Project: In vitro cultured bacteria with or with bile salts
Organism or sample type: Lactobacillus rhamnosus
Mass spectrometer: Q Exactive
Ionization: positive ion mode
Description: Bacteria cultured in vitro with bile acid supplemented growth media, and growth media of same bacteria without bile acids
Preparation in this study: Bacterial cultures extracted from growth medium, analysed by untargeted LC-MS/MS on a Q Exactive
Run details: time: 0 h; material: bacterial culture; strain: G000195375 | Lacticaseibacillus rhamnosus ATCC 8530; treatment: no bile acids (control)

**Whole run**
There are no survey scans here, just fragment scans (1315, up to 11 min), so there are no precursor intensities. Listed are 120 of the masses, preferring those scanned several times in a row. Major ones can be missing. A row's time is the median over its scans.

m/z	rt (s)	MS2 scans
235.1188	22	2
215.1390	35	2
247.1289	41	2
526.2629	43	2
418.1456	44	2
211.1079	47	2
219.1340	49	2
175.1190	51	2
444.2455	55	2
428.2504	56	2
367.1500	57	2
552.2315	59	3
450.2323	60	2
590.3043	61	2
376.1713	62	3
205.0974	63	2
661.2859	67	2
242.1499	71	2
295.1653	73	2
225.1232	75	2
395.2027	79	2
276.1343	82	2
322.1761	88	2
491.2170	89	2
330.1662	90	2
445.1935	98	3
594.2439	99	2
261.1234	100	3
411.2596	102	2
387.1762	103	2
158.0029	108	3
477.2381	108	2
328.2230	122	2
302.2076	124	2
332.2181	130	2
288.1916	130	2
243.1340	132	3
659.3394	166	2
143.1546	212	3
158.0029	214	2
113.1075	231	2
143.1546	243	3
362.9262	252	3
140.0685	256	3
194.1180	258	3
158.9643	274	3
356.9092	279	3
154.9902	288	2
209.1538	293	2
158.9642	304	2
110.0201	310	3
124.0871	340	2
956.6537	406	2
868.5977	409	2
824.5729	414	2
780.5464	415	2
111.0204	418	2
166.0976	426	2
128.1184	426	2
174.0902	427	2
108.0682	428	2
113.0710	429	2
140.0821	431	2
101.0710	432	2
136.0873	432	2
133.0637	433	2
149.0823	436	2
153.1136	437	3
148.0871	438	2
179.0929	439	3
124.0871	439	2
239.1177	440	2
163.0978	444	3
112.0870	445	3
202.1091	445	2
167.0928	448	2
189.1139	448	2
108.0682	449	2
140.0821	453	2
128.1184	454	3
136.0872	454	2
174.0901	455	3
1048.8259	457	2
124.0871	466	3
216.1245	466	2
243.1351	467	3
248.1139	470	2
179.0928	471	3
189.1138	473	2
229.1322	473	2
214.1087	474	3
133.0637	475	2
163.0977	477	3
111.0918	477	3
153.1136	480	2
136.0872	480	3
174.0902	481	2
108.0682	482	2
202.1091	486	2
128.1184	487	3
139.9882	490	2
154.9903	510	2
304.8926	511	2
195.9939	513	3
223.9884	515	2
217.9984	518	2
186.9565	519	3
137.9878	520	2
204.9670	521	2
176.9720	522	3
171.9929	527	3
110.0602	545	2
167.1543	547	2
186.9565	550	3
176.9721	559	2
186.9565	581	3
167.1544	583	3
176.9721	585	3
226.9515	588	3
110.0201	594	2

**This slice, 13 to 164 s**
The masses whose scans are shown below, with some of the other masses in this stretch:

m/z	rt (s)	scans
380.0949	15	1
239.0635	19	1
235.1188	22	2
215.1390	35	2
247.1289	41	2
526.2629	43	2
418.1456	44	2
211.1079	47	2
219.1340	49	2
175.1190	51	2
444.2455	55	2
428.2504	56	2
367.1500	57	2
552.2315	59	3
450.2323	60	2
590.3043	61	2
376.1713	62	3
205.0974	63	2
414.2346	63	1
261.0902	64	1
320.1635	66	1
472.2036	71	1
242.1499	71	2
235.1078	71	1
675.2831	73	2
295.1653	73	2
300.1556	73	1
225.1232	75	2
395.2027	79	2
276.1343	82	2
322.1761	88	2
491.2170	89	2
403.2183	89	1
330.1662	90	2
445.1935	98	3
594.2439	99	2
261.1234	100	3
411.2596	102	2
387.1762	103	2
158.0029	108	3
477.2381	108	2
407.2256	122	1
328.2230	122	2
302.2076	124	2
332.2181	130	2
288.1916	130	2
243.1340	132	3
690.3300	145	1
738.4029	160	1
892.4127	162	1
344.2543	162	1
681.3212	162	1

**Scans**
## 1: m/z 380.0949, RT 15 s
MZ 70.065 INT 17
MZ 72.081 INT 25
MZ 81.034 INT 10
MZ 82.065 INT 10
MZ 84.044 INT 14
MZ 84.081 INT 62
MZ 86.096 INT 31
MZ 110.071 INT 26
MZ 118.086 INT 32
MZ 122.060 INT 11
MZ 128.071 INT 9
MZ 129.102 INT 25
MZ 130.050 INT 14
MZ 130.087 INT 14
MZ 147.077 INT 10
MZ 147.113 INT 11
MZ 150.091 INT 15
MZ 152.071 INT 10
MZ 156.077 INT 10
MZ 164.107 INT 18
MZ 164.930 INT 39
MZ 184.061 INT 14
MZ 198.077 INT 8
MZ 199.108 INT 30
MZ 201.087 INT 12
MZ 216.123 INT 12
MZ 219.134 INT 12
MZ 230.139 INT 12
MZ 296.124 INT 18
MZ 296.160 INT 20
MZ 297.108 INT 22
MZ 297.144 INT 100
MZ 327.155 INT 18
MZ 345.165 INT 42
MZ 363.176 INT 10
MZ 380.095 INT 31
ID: By mass alone: 118.086 C5H12NO2+, 110.071 C5H8N3+, 86.096 C5H12N+, 84.081 C5H10N+, 72.081 C4H10N+. Often a marker: 110.071 (histidine immonium), 86.096 (leucine or isoleucine immonium), 84.081 (lysine or pipecolate immonium); isomers are possible.

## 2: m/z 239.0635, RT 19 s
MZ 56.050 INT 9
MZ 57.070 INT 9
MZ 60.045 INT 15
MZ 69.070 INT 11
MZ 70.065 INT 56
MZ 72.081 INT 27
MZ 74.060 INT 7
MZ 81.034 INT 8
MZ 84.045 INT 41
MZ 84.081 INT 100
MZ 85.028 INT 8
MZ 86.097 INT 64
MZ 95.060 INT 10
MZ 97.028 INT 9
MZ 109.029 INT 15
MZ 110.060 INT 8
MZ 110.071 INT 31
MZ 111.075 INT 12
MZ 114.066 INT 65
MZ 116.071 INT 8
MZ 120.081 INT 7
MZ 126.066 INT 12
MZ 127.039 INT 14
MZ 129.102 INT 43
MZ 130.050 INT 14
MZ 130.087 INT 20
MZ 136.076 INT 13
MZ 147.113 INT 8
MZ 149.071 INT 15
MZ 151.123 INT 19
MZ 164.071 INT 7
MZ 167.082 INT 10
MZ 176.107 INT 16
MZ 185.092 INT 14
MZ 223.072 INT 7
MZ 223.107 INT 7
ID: By mass alone: 130.087 C6H12NO2+, 84.081 C5H10N+, 84.045 C4H6NO+, 72.081 C4H10N+, 70.065 C4H8N+. Often a marker: 84.081 (lysine or pipecolate immonium), 84.045 (glutamate or glutamine fragment), 70.065 (proline immonium); isomers are possible.

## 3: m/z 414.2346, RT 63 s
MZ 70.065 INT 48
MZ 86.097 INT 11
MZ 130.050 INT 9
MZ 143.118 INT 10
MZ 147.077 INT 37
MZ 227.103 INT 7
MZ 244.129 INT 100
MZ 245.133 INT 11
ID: C18H32N5O6+; most likely C18H31N5O6 as [M+H]+. No structure assigned. Class: Polypeptides.
Ranked candidates for C18H31N5O6 [M+H]+:
6% CC(C)CC(NC(=O)CN)C(=O)N1CCCC1C(=O)NC(CCC(N)=O)C(=O)O (in silico)
5% CCC(C)C(NC(=O)CN)C(=O)N1CCCC1C(=O)NC(CCC(N)=O)C(=O)O (in silico)
89% not listed

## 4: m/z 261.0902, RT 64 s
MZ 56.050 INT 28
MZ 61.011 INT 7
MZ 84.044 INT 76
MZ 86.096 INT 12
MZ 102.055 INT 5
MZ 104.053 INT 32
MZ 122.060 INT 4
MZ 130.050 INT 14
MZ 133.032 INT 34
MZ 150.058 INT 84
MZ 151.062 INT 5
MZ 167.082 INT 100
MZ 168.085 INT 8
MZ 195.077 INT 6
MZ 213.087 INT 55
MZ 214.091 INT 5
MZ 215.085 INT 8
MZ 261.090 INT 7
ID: Peaks explained: 167.082 C8H11N2O2+, 150.058 C5H12NO2S+, 84.044 C4H6NO+. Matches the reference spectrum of PyroGlu-Met. Formula C10H16N2O4S, ion [M+H]+, structure O=C(NC(CCSC)C(=O)O)C1CCC(=O)N1. (Organic acids and derivatives > Carboxylic acids and derivatives)

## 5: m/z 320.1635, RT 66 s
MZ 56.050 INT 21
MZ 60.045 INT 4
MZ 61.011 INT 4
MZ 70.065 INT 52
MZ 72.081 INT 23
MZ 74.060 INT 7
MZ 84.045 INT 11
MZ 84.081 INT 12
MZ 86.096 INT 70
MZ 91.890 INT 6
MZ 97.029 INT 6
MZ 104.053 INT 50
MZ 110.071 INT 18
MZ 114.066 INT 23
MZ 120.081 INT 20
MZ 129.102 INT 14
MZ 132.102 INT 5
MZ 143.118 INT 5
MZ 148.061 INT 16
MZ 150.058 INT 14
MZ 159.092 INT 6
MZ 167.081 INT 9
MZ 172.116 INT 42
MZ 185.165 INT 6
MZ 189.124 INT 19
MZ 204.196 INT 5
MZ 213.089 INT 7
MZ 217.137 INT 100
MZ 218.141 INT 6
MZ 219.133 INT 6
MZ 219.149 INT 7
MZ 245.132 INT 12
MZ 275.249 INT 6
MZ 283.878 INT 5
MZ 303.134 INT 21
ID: C13H26N3O4S+; most likely C13H25N3O4S as [M+H]+. No structure assigned. Class: Carboxylic acids and derivatives.
Ranked candidates for C13H25N3O4S [M+H]+:
17% Met-Leu-Gly, CSCCC(N)C(=O)NC(CC(C)C)C(=O)NCC(=O)O
11% Met-Ile-Gly, CCC(C)C(NC(=O)C(N)CCSC)C(=O)NCC(=O)O
72% not listed

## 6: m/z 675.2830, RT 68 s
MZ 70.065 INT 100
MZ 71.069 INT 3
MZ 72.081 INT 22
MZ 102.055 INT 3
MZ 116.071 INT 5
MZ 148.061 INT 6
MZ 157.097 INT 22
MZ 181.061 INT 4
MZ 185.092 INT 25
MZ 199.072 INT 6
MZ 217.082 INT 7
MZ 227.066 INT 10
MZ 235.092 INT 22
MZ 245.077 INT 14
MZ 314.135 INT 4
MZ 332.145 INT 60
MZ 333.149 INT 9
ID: Ion formula C27H43N6O14+; adduct and structure open.

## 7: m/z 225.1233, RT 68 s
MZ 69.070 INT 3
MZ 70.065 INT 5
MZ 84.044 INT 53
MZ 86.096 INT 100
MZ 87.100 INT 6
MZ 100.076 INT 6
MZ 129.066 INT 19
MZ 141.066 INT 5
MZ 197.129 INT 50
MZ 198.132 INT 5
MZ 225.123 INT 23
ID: Ion formula C11H17N2O3+; adduct and structure open. Class: Carboxylic acids and derivatives.

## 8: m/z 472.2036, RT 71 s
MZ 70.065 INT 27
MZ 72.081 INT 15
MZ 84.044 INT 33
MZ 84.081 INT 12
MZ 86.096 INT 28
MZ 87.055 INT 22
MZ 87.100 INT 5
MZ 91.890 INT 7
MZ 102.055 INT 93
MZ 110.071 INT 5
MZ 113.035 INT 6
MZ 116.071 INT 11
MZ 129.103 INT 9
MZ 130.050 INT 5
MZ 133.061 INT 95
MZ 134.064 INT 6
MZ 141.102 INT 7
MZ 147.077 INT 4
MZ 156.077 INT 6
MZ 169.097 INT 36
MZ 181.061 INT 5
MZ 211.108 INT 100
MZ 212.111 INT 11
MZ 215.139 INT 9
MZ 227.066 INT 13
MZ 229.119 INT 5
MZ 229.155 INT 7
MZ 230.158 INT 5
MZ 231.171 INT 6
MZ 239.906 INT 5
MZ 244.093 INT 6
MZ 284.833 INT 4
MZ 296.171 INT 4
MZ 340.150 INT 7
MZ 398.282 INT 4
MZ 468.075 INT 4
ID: C19H30N5O9+; most likely C19H29N5O9 as [M+H]+. No structure assigned. Class: Carboxylic acids and derivatives.

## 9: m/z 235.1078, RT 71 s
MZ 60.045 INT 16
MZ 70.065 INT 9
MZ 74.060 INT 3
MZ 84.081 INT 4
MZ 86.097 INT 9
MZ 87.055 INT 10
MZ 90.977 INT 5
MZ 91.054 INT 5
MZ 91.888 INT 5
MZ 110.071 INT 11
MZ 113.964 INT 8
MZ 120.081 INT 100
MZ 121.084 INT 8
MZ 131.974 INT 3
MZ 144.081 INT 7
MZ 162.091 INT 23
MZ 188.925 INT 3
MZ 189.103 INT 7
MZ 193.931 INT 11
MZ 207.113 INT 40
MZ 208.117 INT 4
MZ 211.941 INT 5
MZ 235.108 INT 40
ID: Ion formula C12H15N2O3+; adduct and structure open. Class: Carboxylic acids and derivatives.

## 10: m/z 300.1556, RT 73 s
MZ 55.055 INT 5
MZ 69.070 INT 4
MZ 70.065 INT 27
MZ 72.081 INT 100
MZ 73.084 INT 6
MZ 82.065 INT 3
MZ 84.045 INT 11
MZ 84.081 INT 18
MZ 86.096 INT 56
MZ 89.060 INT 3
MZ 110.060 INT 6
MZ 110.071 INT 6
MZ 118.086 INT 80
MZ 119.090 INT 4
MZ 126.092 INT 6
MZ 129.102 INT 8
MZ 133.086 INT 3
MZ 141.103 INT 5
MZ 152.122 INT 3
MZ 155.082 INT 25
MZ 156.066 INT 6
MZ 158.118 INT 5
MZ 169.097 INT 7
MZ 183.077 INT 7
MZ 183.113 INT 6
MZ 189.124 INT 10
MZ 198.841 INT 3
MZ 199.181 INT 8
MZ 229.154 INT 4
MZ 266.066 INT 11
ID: Ion formula C13H22N3O5+; adduct and structure open.

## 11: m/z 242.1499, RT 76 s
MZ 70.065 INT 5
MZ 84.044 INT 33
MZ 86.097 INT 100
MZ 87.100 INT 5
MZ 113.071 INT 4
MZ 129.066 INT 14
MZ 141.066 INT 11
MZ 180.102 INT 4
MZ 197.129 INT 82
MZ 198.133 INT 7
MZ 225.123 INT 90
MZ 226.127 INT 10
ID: Losses from the precursor: NH3 to 225.123, CH3NO to 197.129. Peaks explained: 225.123 C11H17N2O3+, 86.097 C5H12N+. Tentatively CC(C)CC1NC(=O)C(CCC(N)=O)NC1=O or a related isomer (C11H19N3O3, [M+H]+). Class: Carboxylic acids and derivatives.

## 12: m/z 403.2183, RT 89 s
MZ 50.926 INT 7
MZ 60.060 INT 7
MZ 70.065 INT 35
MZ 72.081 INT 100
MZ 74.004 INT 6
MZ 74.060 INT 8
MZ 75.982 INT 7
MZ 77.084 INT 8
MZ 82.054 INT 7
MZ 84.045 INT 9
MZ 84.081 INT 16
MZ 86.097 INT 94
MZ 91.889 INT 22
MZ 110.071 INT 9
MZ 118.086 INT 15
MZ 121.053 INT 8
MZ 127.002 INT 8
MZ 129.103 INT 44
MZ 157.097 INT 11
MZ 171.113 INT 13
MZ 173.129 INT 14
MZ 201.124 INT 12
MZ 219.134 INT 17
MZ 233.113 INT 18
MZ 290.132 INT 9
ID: Tentative composition C17H31N4O7+.

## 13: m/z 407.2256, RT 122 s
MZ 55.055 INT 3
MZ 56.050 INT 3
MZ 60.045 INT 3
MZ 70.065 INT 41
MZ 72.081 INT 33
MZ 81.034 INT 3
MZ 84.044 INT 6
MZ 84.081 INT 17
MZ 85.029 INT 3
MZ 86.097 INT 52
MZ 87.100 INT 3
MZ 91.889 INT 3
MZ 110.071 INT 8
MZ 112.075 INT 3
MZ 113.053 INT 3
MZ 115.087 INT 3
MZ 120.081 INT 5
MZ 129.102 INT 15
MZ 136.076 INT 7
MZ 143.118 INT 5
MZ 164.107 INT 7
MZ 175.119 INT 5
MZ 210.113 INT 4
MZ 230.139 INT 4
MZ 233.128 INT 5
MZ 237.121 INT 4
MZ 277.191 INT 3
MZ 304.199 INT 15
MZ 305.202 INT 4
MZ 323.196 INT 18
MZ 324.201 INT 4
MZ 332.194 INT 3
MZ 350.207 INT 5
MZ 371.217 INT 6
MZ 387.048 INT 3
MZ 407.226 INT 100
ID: Tentative composition C18H32N4NaO5+. Another ion of the same compound would help confirm this.

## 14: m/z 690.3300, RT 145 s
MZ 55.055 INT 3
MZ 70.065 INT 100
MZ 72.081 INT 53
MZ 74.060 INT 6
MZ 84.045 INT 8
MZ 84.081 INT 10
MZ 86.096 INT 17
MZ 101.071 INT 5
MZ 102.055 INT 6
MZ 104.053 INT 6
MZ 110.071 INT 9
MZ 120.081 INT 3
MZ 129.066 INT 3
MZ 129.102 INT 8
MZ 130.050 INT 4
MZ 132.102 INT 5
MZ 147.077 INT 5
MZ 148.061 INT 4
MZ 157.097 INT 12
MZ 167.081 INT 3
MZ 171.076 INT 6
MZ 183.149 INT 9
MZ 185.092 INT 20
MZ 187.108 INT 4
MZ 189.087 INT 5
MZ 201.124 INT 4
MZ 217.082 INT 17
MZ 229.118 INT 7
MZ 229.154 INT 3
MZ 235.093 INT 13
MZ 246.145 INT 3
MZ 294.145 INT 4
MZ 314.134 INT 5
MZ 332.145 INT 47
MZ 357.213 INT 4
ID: By mass alone: 157.097 C7H13N2O2+, 86.096 C5H12N+, 84.081 C5H10N+, 72.081 C4H10N+, 70.065 C4H8N+. Often a marker: 86.096 (leucine or isoleucine immonium), 70.065 (proline immonium); isomers are possible.

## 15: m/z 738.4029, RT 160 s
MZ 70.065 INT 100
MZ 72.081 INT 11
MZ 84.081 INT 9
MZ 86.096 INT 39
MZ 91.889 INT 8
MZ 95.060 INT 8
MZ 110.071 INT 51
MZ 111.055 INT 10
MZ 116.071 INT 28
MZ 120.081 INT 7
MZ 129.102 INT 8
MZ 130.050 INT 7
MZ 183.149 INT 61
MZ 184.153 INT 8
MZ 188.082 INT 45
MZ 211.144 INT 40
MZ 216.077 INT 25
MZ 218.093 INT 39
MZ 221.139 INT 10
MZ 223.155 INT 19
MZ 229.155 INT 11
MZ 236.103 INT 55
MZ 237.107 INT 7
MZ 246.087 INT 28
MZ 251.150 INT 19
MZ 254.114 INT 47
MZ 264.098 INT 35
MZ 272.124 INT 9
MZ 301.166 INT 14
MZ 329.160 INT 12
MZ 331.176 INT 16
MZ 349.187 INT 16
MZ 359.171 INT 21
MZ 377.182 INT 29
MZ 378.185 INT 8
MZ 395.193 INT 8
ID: Tentative composition C34H56N7O11+. A better scan would help confirm this.

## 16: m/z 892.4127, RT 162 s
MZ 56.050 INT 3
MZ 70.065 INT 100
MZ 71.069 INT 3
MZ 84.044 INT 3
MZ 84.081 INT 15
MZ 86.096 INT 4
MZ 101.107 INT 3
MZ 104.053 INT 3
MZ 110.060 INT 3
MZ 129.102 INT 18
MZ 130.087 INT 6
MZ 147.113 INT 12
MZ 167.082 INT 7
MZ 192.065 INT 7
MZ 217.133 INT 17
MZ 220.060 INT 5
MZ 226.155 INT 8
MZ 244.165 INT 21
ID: By mass alone: 167.082 C8H11N2O2+, 147.113 C6H15N2O2+, 129.102 C6H13N2O+, 84.081 C5H10N+, 70.065 C4H8N+. Often a marker: 84.081 (lysine or pipecolate immonium), 70.065 (proline immonium); isomers are possible.

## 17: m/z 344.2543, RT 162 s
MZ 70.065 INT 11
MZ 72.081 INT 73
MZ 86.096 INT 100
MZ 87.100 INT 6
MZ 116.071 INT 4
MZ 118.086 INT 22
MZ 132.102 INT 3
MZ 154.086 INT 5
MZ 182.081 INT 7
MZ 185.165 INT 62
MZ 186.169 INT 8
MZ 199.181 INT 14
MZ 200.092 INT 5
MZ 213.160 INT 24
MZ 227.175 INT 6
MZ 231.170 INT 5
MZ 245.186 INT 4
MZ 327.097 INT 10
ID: C17H34N3O4+; most likely C17H33N3O4 as [M+H]+. No structure assigned. Class: Polypeptides.
Ranked candidates for C17H33N3O4 [M+H]+:
6% Val-Ile-Ile, CCC(C)C(NC(=O)C(NC(=O)C(N)C(C)C)C(C)CC)C(=O)O
4% Val-Ile-Leu, CCC(C)C(NC(=O)C(N)C(C)C)C(=O)NC(CC(C)C)C(=O)O
3% Val-Leu-Ile, CCC(C)C(NC(=O)C(CC(C)C)NC(=O)C(N)C(C)C)C(=O)O
87% not listed

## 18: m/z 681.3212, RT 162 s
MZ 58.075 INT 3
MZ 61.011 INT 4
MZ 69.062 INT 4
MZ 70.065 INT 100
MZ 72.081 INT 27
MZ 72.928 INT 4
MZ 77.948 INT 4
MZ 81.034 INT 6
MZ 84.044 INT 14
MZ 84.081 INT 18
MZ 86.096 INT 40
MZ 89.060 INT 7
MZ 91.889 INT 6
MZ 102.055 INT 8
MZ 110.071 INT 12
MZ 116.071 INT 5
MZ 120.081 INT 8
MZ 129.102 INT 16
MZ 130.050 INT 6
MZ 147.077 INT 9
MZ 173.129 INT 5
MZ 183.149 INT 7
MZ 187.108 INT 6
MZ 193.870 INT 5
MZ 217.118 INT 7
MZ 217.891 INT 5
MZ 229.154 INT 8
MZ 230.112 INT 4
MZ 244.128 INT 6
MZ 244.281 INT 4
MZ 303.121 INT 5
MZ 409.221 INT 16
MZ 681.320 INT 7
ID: Tentatively CC(NC(=O)C(N)C(C)C)C(=O)N1CCCC1C(=O)NC(Cc1ccccc1)C(=O)N1CCCC1C(=O)NC(CCC(=O)O)C(=O)O or a related isomer (C32H46N6O9, [M+Na]+). Class: Carboxylic acids and derivatives. Another ion of the same compound would help confirm this.

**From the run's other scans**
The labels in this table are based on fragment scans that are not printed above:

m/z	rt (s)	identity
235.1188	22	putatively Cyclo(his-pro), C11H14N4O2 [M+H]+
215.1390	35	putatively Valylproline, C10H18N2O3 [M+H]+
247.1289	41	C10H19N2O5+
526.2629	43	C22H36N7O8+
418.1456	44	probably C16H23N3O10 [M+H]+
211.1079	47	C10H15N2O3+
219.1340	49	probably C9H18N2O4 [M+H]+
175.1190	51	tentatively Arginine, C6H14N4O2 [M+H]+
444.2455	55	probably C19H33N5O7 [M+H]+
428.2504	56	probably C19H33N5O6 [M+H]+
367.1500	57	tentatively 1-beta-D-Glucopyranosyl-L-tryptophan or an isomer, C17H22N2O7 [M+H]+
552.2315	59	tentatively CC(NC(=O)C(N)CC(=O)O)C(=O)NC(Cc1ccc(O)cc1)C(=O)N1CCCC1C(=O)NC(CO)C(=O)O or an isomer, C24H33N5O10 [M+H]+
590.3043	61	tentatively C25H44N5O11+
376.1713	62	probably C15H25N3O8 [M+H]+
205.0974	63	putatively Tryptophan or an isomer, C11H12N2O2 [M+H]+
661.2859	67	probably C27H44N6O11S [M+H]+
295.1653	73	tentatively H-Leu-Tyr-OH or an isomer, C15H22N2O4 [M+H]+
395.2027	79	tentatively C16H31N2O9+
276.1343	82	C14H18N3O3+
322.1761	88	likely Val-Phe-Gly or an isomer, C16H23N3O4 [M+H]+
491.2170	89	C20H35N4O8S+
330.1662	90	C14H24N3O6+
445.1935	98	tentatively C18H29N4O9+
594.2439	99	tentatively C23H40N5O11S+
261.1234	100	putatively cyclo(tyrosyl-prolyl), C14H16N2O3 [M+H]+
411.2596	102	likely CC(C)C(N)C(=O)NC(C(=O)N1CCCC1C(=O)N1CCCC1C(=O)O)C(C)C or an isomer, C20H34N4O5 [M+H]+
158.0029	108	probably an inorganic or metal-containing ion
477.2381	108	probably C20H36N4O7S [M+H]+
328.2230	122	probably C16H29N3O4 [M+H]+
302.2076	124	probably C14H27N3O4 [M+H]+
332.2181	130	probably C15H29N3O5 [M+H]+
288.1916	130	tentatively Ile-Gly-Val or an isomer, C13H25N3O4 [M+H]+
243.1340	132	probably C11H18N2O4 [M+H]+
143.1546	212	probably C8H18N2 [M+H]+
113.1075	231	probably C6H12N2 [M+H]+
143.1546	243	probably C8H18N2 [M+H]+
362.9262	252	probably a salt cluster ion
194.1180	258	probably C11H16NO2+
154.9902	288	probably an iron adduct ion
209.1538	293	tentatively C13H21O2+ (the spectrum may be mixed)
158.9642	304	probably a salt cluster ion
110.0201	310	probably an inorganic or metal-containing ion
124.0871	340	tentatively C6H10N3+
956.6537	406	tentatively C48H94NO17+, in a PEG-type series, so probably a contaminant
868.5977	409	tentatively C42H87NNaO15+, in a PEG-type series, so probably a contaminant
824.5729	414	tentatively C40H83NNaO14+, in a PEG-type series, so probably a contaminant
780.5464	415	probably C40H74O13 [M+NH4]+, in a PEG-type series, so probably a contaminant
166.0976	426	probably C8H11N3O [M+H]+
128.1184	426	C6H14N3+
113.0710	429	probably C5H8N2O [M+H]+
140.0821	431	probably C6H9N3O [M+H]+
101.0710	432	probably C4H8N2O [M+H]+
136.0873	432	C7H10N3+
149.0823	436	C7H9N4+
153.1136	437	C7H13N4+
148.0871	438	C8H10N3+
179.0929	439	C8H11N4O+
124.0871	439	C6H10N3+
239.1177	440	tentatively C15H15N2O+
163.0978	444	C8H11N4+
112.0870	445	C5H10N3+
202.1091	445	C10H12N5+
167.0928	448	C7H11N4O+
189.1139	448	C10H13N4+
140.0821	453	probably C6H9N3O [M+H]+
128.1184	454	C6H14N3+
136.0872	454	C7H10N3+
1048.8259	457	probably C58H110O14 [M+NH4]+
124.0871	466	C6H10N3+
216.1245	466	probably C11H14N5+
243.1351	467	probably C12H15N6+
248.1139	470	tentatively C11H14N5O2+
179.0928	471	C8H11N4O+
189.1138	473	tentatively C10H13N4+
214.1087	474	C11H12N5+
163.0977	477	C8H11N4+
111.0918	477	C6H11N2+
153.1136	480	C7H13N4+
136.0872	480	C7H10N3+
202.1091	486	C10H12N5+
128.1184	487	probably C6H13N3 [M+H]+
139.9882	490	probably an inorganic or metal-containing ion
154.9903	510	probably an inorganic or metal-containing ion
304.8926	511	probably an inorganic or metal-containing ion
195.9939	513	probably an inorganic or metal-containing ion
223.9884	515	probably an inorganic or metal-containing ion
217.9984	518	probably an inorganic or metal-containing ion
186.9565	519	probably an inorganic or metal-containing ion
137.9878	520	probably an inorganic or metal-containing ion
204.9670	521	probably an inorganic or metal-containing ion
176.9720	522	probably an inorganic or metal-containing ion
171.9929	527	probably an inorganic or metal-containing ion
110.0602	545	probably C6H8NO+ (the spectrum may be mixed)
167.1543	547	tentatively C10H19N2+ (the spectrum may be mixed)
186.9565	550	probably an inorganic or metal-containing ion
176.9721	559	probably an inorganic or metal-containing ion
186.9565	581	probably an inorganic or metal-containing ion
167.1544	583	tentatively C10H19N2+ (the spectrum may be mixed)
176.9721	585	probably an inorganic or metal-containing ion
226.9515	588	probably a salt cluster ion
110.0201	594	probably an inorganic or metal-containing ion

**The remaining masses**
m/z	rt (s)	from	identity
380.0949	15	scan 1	unassigned
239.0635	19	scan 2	unassigned
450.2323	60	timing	probably [M+Na]+ of the molecule that gives 428.2504 (C19H33N5O6)
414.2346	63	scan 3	probably C18H31N5O6 [M+H]+
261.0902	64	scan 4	putatively PyroGlu-Met, C10H16N2O4S [M+H]+
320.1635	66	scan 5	probably C13H25N3O4S [M+H]+
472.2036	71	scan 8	probably C19H29N5O9 [M+H]+
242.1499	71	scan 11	tentatively CC(C)CC1NC(=O)C(CCC(N)=O)NC1=O or an isomer, C11H19N3O3 [M+H]+
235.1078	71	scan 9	C12H15N2O3+
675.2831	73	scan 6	C27H43N6O14+
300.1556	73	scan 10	C13H22N3O5+
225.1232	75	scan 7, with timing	probably [M+H-NH3]+ of the molecule that gives 242.1499 (tentatively CC(C)CC1NC(=O)C(CCC(N)=O)NC1=O or an isomer)
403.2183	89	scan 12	tentatively C17H31N4O7+
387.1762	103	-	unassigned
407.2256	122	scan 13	tentatively C18H32N4NaO5+
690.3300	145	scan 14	unassigned
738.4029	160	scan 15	tentatively C34H56N7O11+
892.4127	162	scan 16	unassigned
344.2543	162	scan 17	probably C17H33N3O4 [M+H]+
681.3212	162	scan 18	tentatively CC(NC(=O)C(N)C(C)C)C(=O)N1CCCC1C(=O)NC(Cc1ccccc1)C(=O)N1CCCC1C(=O)NC(CCC(=O)O)C(=O)O or an isomer, C32H46N6O9 [M+Na]+
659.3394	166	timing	probably [M+H]+ of the molecule that gives 681.3212 (C32H46N6O9)
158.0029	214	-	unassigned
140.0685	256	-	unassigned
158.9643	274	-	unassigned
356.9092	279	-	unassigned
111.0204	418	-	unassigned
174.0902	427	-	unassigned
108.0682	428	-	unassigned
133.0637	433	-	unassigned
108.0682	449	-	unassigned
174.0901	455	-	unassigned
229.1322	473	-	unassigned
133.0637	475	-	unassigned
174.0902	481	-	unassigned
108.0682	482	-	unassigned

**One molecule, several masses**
- At 56 s, 2 masses probably come from one molecule, C19H33N5O6: 428.2504 [M+H]+ and 450.2323 [M+Na]+.
- At 71 s, 2 masses probably come from one molecule, tentatively CC(C)CC1NC(=O)C(CCC(N)=O)NC1=O or an isomer (C11H19N3O3): 242.1499 [M+H]+ and 225.1232 [M+H-NH3]+.
- At 162 s, 2 masses probably come from one molecule, tentatively CC(NC(=O)C(N)C(C)C)C(=O)N1CCCC1C(=O)NC(Cc1ccccc1)C(=O)N1CCCC1C(=O)NC(CCC(=O)O)C(=O)O or an isomer (C32H46N6O9): 681.3212 [M+Na]+ and 659.3394 [M+H]+.